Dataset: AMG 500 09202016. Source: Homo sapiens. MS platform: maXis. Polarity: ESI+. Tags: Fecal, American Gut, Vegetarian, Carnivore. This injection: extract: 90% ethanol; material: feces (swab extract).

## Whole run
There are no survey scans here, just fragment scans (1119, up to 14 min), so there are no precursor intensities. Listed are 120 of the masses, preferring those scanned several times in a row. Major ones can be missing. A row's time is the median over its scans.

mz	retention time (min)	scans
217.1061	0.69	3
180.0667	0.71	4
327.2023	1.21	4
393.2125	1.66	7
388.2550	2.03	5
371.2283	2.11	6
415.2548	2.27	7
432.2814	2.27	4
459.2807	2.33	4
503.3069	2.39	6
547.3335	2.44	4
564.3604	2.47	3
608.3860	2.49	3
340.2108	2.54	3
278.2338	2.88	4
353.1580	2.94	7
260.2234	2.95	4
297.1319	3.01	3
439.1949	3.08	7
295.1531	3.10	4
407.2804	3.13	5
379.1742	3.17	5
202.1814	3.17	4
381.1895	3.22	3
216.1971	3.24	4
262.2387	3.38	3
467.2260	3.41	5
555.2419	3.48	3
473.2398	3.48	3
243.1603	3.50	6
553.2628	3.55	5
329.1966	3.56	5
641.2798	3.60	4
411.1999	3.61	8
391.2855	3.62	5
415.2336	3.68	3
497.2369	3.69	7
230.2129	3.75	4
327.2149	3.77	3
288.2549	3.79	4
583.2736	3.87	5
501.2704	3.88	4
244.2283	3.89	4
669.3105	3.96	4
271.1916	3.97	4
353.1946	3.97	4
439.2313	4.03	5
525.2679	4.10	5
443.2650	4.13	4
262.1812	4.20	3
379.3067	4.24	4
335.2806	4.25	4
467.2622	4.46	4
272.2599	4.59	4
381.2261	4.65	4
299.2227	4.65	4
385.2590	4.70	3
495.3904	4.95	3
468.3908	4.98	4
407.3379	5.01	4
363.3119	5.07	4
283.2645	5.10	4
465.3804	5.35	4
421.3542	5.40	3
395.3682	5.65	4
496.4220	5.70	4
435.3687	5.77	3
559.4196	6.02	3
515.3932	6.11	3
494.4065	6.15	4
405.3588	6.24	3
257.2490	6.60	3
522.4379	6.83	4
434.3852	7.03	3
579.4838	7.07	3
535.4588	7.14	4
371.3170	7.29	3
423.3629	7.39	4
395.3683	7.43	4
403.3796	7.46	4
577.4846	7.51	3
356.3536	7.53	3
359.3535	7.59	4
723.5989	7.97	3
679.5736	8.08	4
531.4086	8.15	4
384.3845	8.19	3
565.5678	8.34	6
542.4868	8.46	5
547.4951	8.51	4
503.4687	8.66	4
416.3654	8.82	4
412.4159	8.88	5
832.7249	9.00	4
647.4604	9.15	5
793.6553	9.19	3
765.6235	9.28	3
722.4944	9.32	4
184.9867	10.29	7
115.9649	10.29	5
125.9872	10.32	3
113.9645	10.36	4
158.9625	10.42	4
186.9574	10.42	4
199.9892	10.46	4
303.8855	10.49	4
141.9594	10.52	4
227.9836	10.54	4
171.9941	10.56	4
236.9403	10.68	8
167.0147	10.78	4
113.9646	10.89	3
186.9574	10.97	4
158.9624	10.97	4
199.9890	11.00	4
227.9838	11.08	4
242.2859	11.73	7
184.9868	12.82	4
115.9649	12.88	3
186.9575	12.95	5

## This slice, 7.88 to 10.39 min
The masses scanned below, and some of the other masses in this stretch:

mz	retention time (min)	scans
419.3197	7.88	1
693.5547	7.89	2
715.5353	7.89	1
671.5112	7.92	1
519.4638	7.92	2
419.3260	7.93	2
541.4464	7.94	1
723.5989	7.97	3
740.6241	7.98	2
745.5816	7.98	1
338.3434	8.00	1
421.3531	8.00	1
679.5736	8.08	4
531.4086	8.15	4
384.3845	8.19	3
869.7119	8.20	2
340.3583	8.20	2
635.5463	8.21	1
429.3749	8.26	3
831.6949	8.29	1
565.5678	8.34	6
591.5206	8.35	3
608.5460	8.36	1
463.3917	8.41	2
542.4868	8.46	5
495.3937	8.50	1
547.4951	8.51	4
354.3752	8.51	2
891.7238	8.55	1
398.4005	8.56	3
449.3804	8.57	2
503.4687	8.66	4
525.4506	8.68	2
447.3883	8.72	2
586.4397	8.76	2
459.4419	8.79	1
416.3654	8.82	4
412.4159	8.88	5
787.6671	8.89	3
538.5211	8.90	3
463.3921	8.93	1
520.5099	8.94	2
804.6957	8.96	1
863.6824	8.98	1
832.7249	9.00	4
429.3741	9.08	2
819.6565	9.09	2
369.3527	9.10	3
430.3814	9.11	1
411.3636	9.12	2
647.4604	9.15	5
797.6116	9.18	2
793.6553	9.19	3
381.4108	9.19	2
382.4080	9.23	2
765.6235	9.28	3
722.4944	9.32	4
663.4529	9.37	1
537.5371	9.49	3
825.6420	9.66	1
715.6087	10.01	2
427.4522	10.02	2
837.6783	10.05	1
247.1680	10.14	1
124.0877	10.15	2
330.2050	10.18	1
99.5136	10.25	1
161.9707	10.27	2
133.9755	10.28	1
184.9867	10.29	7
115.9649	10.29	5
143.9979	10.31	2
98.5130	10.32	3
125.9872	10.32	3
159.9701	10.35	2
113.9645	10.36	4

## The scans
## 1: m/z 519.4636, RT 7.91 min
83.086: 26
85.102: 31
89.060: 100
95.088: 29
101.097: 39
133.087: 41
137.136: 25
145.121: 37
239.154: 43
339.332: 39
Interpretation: Ion formula probably C30H63O6+. Much of the strong signal is not assigned to this ion.

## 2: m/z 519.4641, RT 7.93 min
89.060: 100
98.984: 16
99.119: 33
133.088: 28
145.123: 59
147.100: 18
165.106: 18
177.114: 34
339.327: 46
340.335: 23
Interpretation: Formula candidates: C30H63O6+, score 0.23. By mass alone: 89.060 C4H9O2+. Possible markers: 89.060 (polyethylene glycol unit).

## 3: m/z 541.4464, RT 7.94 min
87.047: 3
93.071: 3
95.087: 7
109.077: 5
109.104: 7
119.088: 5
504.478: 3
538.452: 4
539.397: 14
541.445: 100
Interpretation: By mass alone: 109.077 C6H9N2+, 95.087 C7H11+, 93.071 C7H9+.

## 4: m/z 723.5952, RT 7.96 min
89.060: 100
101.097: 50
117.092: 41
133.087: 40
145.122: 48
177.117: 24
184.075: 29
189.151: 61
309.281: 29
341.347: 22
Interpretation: Ion formula probably C40H83O10+. A better scan would help confirm this. (p = 0.73).
Ranked candidates for C40H82O10 [M+H]+:
CCCCCCCCCCCCCCCCCCOCCOCCOCCOCCOCCOCCOCCOCCOCCOCCCC (0.13)
CCCCCCCCCCCCOCCOCCOCCOCCOCCOCCOCCOCCOCCOCCCCCCCCCC (0.08)
not listed (0.79)
Assigned peaks:
m/z 101.097 C6H13O+
m/z 117.092 C6H13O2+
m/z 145.122 C8H17O2+
m/z 309.281 C20H37O2+

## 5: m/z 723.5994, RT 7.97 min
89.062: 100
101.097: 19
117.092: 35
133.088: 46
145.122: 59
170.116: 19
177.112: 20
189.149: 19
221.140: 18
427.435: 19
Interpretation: Ion C40H83O10+, likely [M+H]+ of C40H82O10; structure open. Much of the strong signal is not assigned to this ion.

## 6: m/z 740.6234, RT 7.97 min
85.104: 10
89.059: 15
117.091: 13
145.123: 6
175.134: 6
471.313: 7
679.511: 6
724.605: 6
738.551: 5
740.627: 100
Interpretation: Comes out with scan 5, and together they fit one molecule, C40H82O10, as [M+H]+ there and [M+NH4]+ here. So this ion is probably C40H86NO10+.

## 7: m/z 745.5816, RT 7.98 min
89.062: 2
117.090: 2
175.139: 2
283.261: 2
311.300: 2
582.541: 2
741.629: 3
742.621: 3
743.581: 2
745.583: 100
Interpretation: Appears at about the same time as scan 5, and the two masses fit one molecule, C40H82O10, as [M+H]+ there and [M+Na]+ here. The ion is then C40H82NaO10+.

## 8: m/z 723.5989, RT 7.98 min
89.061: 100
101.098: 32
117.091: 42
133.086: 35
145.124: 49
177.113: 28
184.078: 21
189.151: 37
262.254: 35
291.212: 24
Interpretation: Ion formula probably C40H83O10+. A better scan would help confirm this. (p = 0.73).
Ranked candidates for C40H82O10 [M+H]+:
CCCCCCCCCCCCCCCCCCOCCOCCOCCOCCOCCOCCOCCOCCOCCOCCCC (0.13)
CCCCCCCCCCCCOCCOCCOCCOCCOCCOCCOCCOCCOCCOCCCCCCCCCC (0.08)
not listed (0.79)
Assigned peaks:
m/z 117.091 C6H13O2+
m/z 145.124 C8H17O2+
m/z 189.151 C10H21O3+
m/z 291.212 C22H27+

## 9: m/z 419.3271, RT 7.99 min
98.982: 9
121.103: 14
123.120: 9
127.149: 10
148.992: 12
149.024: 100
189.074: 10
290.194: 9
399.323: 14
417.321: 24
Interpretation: Formula candidates: C23H48O4P+, score 0.10. Losses from the precursor: HF to 399.323. By mass alone: 127.149 C9H19+.

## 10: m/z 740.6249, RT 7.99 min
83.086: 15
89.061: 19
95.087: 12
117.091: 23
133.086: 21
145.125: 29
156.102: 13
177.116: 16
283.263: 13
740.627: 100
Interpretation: Elutes with scan 5, and together they fit one molecule, C40H82O10, as [M+H]+ there and [M+NH4]+ here. The ion is then C40H86NO10+.

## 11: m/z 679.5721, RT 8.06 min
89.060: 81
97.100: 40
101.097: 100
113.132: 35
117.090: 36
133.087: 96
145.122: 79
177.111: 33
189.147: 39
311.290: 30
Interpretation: Ion formula probably C38H79O9+.

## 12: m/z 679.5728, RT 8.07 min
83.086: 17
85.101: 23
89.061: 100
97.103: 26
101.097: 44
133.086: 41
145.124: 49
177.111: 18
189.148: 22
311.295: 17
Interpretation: Ion C38H79O9+, likely [M+H]+ of C38H78O9; structure open. (p = 0.75). Likely class: Organooxygen compounds.
Ranked candidates for C38H78O9 [M+H]+:
CCCCCCCCCCCCCCCCCCOCCOCCOCCOCCOCCOCCOCCOCCOCCCC (0.21)
CCCCCCCCCCCCOCCOCCOCCOCCOCCOCCOCCOCCOCCCCCCCCCC (0.04)
CCCCCCCCCCCCCCCCOCCOCCOCCOCCOCCOCCOCCOCCOCCCCCC (0.04)
CCCCCCCCCCCCCCCOCCOCCOCCOCCOCCOCCOCCOCCOCCCCCCC (0.03)
not listed (0.68)
Assigned peaks:
m/z 83.086 C6H11+
m/z 85.101 C6H13+
m/z 101.097 C6H13O+
m/z 145.124 C8H17O2+
m/z 311.295 C20H39O2+

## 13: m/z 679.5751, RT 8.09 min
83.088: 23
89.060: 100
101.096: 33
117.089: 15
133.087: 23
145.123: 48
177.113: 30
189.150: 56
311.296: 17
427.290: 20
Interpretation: Ion formula probably C38H79O9+. A better scan would help confirm this. (p = 0.81).
Ranked candidates for C38H78O9 [M+H]+:
CCCCCCCCCCCCCCCCCCOCCOCCOCCOCCOCCOCCOCCOCCOCCCC (0.15)
CCCCCCCCCCCCOCCOCCOCCOCCOCCOCCOCCOCCOCCCCCCCCCC (0.03)
CCCCCCCCCCCCCCCCOCCOCCOCCOCCOCCOCCOCCOCCOCCCCCC (0.03)
not listed (0.79)
Assigned peaks:
m/z 101.096 C6H13O+
m/z 145.123 C8H17O2+
m/z 189.150 C10H21O3+
m/z 311.296 C20H39O2+

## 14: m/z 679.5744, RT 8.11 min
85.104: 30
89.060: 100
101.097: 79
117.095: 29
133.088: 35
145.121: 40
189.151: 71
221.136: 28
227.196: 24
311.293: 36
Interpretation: Ion formula probably C38H79O9+.

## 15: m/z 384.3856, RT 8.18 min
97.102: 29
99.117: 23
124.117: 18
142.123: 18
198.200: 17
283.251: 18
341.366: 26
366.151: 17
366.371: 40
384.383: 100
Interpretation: By mass alone: 99.117 C7H15+, 97.102 C7H13+.

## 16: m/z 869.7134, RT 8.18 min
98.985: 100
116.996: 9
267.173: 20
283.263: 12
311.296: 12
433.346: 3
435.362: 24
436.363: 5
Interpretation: Ion formula probably C48H103O8P2+. Another ion of the same compound would help confirm this. (p = 0.69).
Assigned peaks:
m/z 98.985 H4O4P+
m/z 267.173 C12H28O4P+
m/z 311.296 C20H39O2+

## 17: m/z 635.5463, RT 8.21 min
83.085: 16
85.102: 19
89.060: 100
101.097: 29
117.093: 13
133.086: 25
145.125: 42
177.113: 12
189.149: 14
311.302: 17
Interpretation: Ion formula probably C36H75O8+. (p = 0.57).
Ranked candidates for C36H74O8 [M+H]+:
CCCCCCCCCCCCCCCCCCOCCOCCOCCOCCOCCOCCOCCOCCCC (0.10)
CCCCCCCCCCCCOCCCC(CCCCCCCC)C(CO)OCCOCCOCCOCCOCCO (0.05)
not listed (0.85)
Assigned peaks:
m/z 83.085 C6H11+
m/z 85.102 C6H13+
m/z 101.097 C6H13O+
m/z 189.149 C10H21O3+

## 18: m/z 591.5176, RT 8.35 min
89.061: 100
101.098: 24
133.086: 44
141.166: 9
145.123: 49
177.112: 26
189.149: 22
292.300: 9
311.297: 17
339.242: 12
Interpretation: [M+H]+ of C34H70O7; a weak lead is CCCCCCCCCCCCCCCCCCOCCOCCOCCOCCOCCOCCOCCCC or something close to it. (p = 0.52).
Assigned peaks:
m/z 145.123 C8H17O2+
m/z 189.149 C10H21O3+
m/z 311.297 C20H39O2+

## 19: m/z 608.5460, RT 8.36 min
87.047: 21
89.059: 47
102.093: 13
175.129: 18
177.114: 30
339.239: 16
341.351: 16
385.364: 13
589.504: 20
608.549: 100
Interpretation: Elutes with scan 18, and together they fit one molecule, C34H70O7, as [M+H]+ there and [M+NH4]+ here. The ion is then C34H74NO7+.

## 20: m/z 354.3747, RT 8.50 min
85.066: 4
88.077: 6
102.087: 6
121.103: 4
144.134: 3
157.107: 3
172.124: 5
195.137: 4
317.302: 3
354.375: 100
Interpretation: By mass alone: 88.077 C4H10NO+.

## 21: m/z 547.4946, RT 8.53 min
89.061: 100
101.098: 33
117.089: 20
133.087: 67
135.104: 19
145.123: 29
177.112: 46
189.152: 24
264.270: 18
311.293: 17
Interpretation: Ion C32H67O6+, likely [M+H]+ of C32H66O6; structure open. (p = 0.75).
Ranked candidates for C32H66O6 [M+H]+:
2-[2-[2-[2-(2-docosoxyethoxy)ethoxy]ethoxy]ethoxy]ethanol, CCCCCCCCCCCCCCCCCCCCCCOCCOCCOCCOCCOCCO (0.31)
CCCCCCCCCCCCCCCCCCOCCOCCOCCOCCOCCOCCCC (0.15)
CCCCCCCCCCCCOCCOCCOCCCCCCCCCCCCOCCOCCO (0.08)
CCCCCCCCCCCOCCOCCOCCOCCOCCOCCCCCCCCCCC (0.05)
CCCCCCCCCCCCCCCCOCCOCCOCCOCCOCCOCCCCCC (0.04)
not listed (0.37)
Assigned peaks:
m/z 145.123 C8H17O2+

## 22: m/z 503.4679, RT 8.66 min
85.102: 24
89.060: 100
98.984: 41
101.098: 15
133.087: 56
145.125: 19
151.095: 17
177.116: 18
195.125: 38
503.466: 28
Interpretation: Ion formula probably C30H63O5+. (p = 0.51).
Assigned peaks:
m/z 85.102 C6H13+
m/z 503.466 C30H63O5+ (precursor)

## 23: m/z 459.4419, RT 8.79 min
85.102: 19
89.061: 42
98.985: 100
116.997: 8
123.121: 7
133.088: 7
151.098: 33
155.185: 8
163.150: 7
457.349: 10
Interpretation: Ion formula probably C28H59O4+. Much of the strong signal is not assigned to this ion.

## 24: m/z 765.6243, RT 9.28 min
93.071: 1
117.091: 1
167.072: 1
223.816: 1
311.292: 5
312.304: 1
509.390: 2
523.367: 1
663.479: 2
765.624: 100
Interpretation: Ion formula probably C44H86NaO8+. Another ion of the same compound would help confirm this.

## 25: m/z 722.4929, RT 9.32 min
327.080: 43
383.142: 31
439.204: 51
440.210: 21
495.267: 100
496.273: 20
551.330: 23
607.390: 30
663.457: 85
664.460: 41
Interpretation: Ion formula probably C44H69NO5P+. (p = 0.58).
Assigned peaks:
m/z 327.080 C18H16O4P+
m/z 383.142 C22H24O4P+
m/z 439.204 C26H32O4P+
m/z 495.267 C30H40O4P+
m/z 551.330 C34H48O4P+
m/z 663.457 C42H64O4P+

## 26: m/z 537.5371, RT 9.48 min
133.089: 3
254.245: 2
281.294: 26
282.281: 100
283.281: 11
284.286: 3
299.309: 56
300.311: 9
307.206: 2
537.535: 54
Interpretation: Formula candidates: C34H69N2O2+, score 0.64. If right, neutral C34H68N2O2, [M+H]+. If C34H69N2O2+: assigned product ions: 299.309 C18H39N2O+, 282.281 C18H36NO+.

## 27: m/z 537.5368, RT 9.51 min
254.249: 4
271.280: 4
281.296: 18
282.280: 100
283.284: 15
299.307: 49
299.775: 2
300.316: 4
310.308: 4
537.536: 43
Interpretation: [M+H]+ of C34H68N2O2; a weak lead is N-[2-(hexadecanoylamino)ethyl]hexadecanamide, CCCCCCCCCCCCCCCC(=O)NCCNC(=O)CCCCCCCCCCCCCCC or something close to it. (p = 0.67).
Assigned peaks:
m/z 281.296 C18H37N2+
m/z 282.280 C18H36NO+
m/z 299.307 C18H39N2O+
m/z 537.536 C34H69N2O2+ (precursor)

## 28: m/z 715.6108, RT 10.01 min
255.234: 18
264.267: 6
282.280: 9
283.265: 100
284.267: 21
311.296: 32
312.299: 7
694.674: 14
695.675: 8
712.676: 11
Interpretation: Formula candidates: C41H84N2O5P+, score 0.13.

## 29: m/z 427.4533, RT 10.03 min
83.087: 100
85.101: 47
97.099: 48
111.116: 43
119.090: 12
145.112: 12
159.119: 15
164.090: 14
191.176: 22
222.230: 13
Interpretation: By mass alone: 83.087 C6H11+.

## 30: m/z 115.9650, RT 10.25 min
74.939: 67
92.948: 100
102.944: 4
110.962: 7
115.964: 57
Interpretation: Reads as inorganic or metal-containing ion. (p = 0.80)

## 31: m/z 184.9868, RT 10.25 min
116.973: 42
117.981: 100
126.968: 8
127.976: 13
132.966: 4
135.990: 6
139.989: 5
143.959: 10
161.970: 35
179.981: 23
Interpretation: Reads as inorganic or metal-containing ion. (p = 0.80)

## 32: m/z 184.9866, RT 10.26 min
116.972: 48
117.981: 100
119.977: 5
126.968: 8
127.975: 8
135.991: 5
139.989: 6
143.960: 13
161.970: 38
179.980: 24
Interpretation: Reads as inorganic or metal-containing ion. (p = 0.80)

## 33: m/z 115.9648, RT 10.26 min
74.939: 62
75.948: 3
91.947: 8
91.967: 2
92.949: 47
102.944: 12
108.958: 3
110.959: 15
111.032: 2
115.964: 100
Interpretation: Reads as inorganic or metal-containing ion. (p = 0.80)

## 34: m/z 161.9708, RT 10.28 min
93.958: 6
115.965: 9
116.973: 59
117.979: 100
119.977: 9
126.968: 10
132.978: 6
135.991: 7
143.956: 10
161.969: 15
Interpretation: Reads as inorganic or metal-containing ion. (p = 0.80)

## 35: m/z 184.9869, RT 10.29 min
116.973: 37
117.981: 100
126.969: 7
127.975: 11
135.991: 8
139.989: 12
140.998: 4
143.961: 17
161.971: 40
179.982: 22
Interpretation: Reads as inorganic or metal-containing ion. (p = 0.80)

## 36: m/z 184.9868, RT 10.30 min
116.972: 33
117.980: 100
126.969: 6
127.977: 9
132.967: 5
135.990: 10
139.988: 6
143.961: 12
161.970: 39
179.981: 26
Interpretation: Reads as inorganic or metal-containing ion. (p = 0.80)

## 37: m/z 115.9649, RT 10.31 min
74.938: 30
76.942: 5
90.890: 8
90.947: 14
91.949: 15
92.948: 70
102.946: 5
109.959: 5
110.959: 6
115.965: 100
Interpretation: Reads as inorganic or metal-containing ion. (p = 0.80)

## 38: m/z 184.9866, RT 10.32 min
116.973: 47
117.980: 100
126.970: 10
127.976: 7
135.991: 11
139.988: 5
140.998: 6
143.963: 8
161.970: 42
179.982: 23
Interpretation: Reads as inorganic or metal-containing ion. (p = 0.80)

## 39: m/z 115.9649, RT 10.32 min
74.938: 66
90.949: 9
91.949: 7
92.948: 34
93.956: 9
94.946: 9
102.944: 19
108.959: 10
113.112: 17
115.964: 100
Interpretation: Reads as inorganic or metal-containing ion. (p = 0.80)

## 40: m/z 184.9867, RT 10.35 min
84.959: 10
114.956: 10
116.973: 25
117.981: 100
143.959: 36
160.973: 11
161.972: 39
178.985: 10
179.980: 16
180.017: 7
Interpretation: Reads as inorganic or metal-containing ion. (p = 0.80)

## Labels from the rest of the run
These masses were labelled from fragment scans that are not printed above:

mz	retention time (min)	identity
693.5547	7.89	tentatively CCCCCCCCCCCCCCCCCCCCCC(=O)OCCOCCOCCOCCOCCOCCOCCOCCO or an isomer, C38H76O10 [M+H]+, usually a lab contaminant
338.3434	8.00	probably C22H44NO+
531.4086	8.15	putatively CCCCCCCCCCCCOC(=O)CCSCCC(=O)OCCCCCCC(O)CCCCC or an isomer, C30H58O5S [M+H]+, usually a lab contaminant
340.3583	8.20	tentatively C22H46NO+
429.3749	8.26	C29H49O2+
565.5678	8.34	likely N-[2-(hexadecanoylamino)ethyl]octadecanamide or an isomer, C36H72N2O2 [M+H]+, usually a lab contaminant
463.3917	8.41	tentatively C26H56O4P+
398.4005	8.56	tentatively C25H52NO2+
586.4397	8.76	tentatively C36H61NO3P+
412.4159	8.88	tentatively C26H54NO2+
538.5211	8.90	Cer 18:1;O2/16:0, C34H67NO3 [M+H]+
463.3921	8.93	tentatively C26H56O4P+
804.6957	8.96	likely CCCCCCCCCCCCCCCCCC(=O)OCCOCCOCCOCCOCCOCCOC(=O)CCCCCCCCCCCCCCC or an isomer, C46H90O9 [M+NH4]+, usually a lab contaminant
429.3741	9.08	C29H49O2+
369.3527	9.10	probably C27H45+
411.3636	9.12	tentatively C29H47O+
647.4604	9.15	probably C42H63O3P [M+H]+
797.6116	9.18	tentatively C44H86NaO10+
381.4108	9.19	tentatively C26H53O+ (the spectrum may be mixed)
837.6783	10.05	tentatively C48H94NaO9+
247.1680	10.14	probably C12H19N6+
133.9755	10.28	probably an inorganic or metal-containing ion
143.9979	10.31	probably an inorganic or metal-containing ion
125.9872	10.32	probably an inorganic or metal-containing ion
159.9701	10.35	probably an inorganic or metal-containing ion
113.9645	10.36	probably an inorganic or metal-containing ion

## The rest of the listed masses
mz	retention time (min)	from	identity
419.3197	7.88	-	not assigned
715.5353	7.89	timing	probably [M+Na]+ of the molecule that gives 693.5547 (C38H76O10), usually a lab contaminant
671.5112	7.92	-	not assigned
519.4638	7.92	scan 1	tentatively C30H63O6+ (the spectrum may be mixed)
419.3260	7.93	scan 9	not assigned
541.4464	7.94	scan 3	not assigned
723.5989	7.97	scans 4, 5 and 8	probably C40H82O10 [M+H]+ (the spectrum may be mixed), in a PEG-type series, so probably a contaminant
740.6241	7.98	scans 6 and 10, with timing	probably [M+NH4]+ of the molecule that gives 723.5989 (C40H82O10), in a PEG-type series, so probably a contaminant
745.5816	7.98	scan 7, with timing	probably [M+Na]+ of the molecule that gives 723.5989 (C40H82O10), in a PEG-type series, so probably a contaminant
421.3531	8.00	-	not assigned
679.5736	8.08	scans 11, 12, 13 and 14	probably C38H78O9 [M+H]+, in a PEG-type series, so probably a contaminant
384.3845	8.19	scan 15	not assigned
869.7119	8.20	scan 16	tentatively C48H103O8P2+
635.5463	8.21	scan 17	tentatively C36H75O8+, in a PEG-type series, so probably a contaminant
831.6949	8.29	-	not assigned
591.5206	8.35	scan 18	tentatively CCCCCCCCCCCCCCCCCCOCCOCCOCCOCCOCCOCCOCCCC or an isomer, C34H70O7 [M+H]+, usually a lab contaminant
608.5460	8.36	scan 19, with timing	probably [M+NH4]+ of the molecule that gives 591.5206 (tentatively CCCCCCCCCCCCCCCCCCOCCOCCOCCOCCOCCOCCOCCCC or an isomer), usually a lab contaminant
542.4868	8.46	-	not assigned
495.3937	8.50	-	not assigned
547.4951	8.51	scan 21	probably C32H66O6 [M+H]+, in a PEG-type series, so probably a contaminant
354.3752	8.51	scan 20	not assigned
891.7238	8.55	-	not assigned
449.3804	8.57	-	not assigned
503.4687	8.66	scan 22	tentatively C30H63O5+, in a PEG-type series, so probably a contaminant
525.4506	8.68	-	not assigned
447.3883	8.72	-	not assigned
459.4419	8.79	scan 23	tentatively C28H59O4+ (the spectrum may be mixed), in a PEG-type series, so probably a contaminant
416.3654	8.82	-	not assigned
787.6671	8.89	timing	probably [M+H]+ of the molecule that gives 804.6957 (C46H90O9), usually a lab contaminant
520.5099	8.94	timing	probably [M+H-H2O]+ of the molecule that gives 538.5211 (Cer 18:1;O2/16:0)
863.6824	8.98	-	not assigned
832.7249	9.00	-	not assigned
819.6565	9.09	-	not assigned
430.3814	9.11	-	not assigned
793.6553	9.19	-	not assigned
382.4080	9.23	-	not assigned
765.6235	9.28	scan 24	tentatively C44H86NaO8+
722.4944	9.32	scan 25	tentatively C44H69NO5P+
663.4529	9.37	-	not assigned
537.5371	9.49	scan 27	tentatively N-[2-(hexadecanoylamino)ethyl]hexadecanamide or an isomer, C34H68N2O2 [M+H]+, usually a lab contaminant
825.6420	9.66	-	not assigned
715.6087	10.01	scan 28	not assigned
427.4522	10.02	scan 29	not assigned
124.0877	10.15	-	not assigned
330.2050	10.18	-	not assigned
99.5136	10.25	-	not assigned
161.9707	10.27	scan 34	probably an inorganic or metal-containing ion
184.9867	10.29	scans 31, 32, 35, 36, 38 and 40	probably an inorganic or metal-containing ion
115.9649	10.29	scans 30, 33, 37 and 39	probably an inorganic or metal-containing ion
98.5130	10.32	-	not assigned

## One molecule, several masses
- At 7.89 min, 2 masses probably come from one molecule, tentatively CCCCCCCCCCCCCCCCCCCCCC(=O)OCCOCCOCCOCCOCCOCCOCCOCCO or an isomer (C38H76O10), usually a lab contaminant: 693.5547 [M+H]+ and 715.5353 [M+Na]+.
- At 7.97 min, 3 masses probably come from one molecule, C40H82O10, in a PEG-type series, so probably a contaminant: 723.5989 [M+H]+, 745.5816 [M+Na]+ and 740.6241 [M+NH4]+.
- At 8.35 min, 2 masses probably come from one molecule, tentatively CCCCCCCCCCCCCCCCCCOCCOCCOCCOCCOCCOCCOCCCC or an isomer (C34H70O7), usually a lab contaminant: 591.5206 [M+H]+ and 608.5460 [M+NH4]+.
- At 8.90 min, 2 masses probably come from one molecule, Cer 18:1;O2/16:0 (C34H67NO3): 538.5211 [M+H]+ and 520.5099 [M+H-H2O]+.
- At 8.96 min, 2 masses probably come from one molecule, likely CCCCCCCCCCCCCCCCCC(=O)OCCOCCOCCOCCOCCOCCOC(=O)CCCCCCCCCCCCCCC or an isomer (C46H90O9), usually a lab contaminant: 804.6957 [M+NH4]+ and 787.6671 [M+H]+.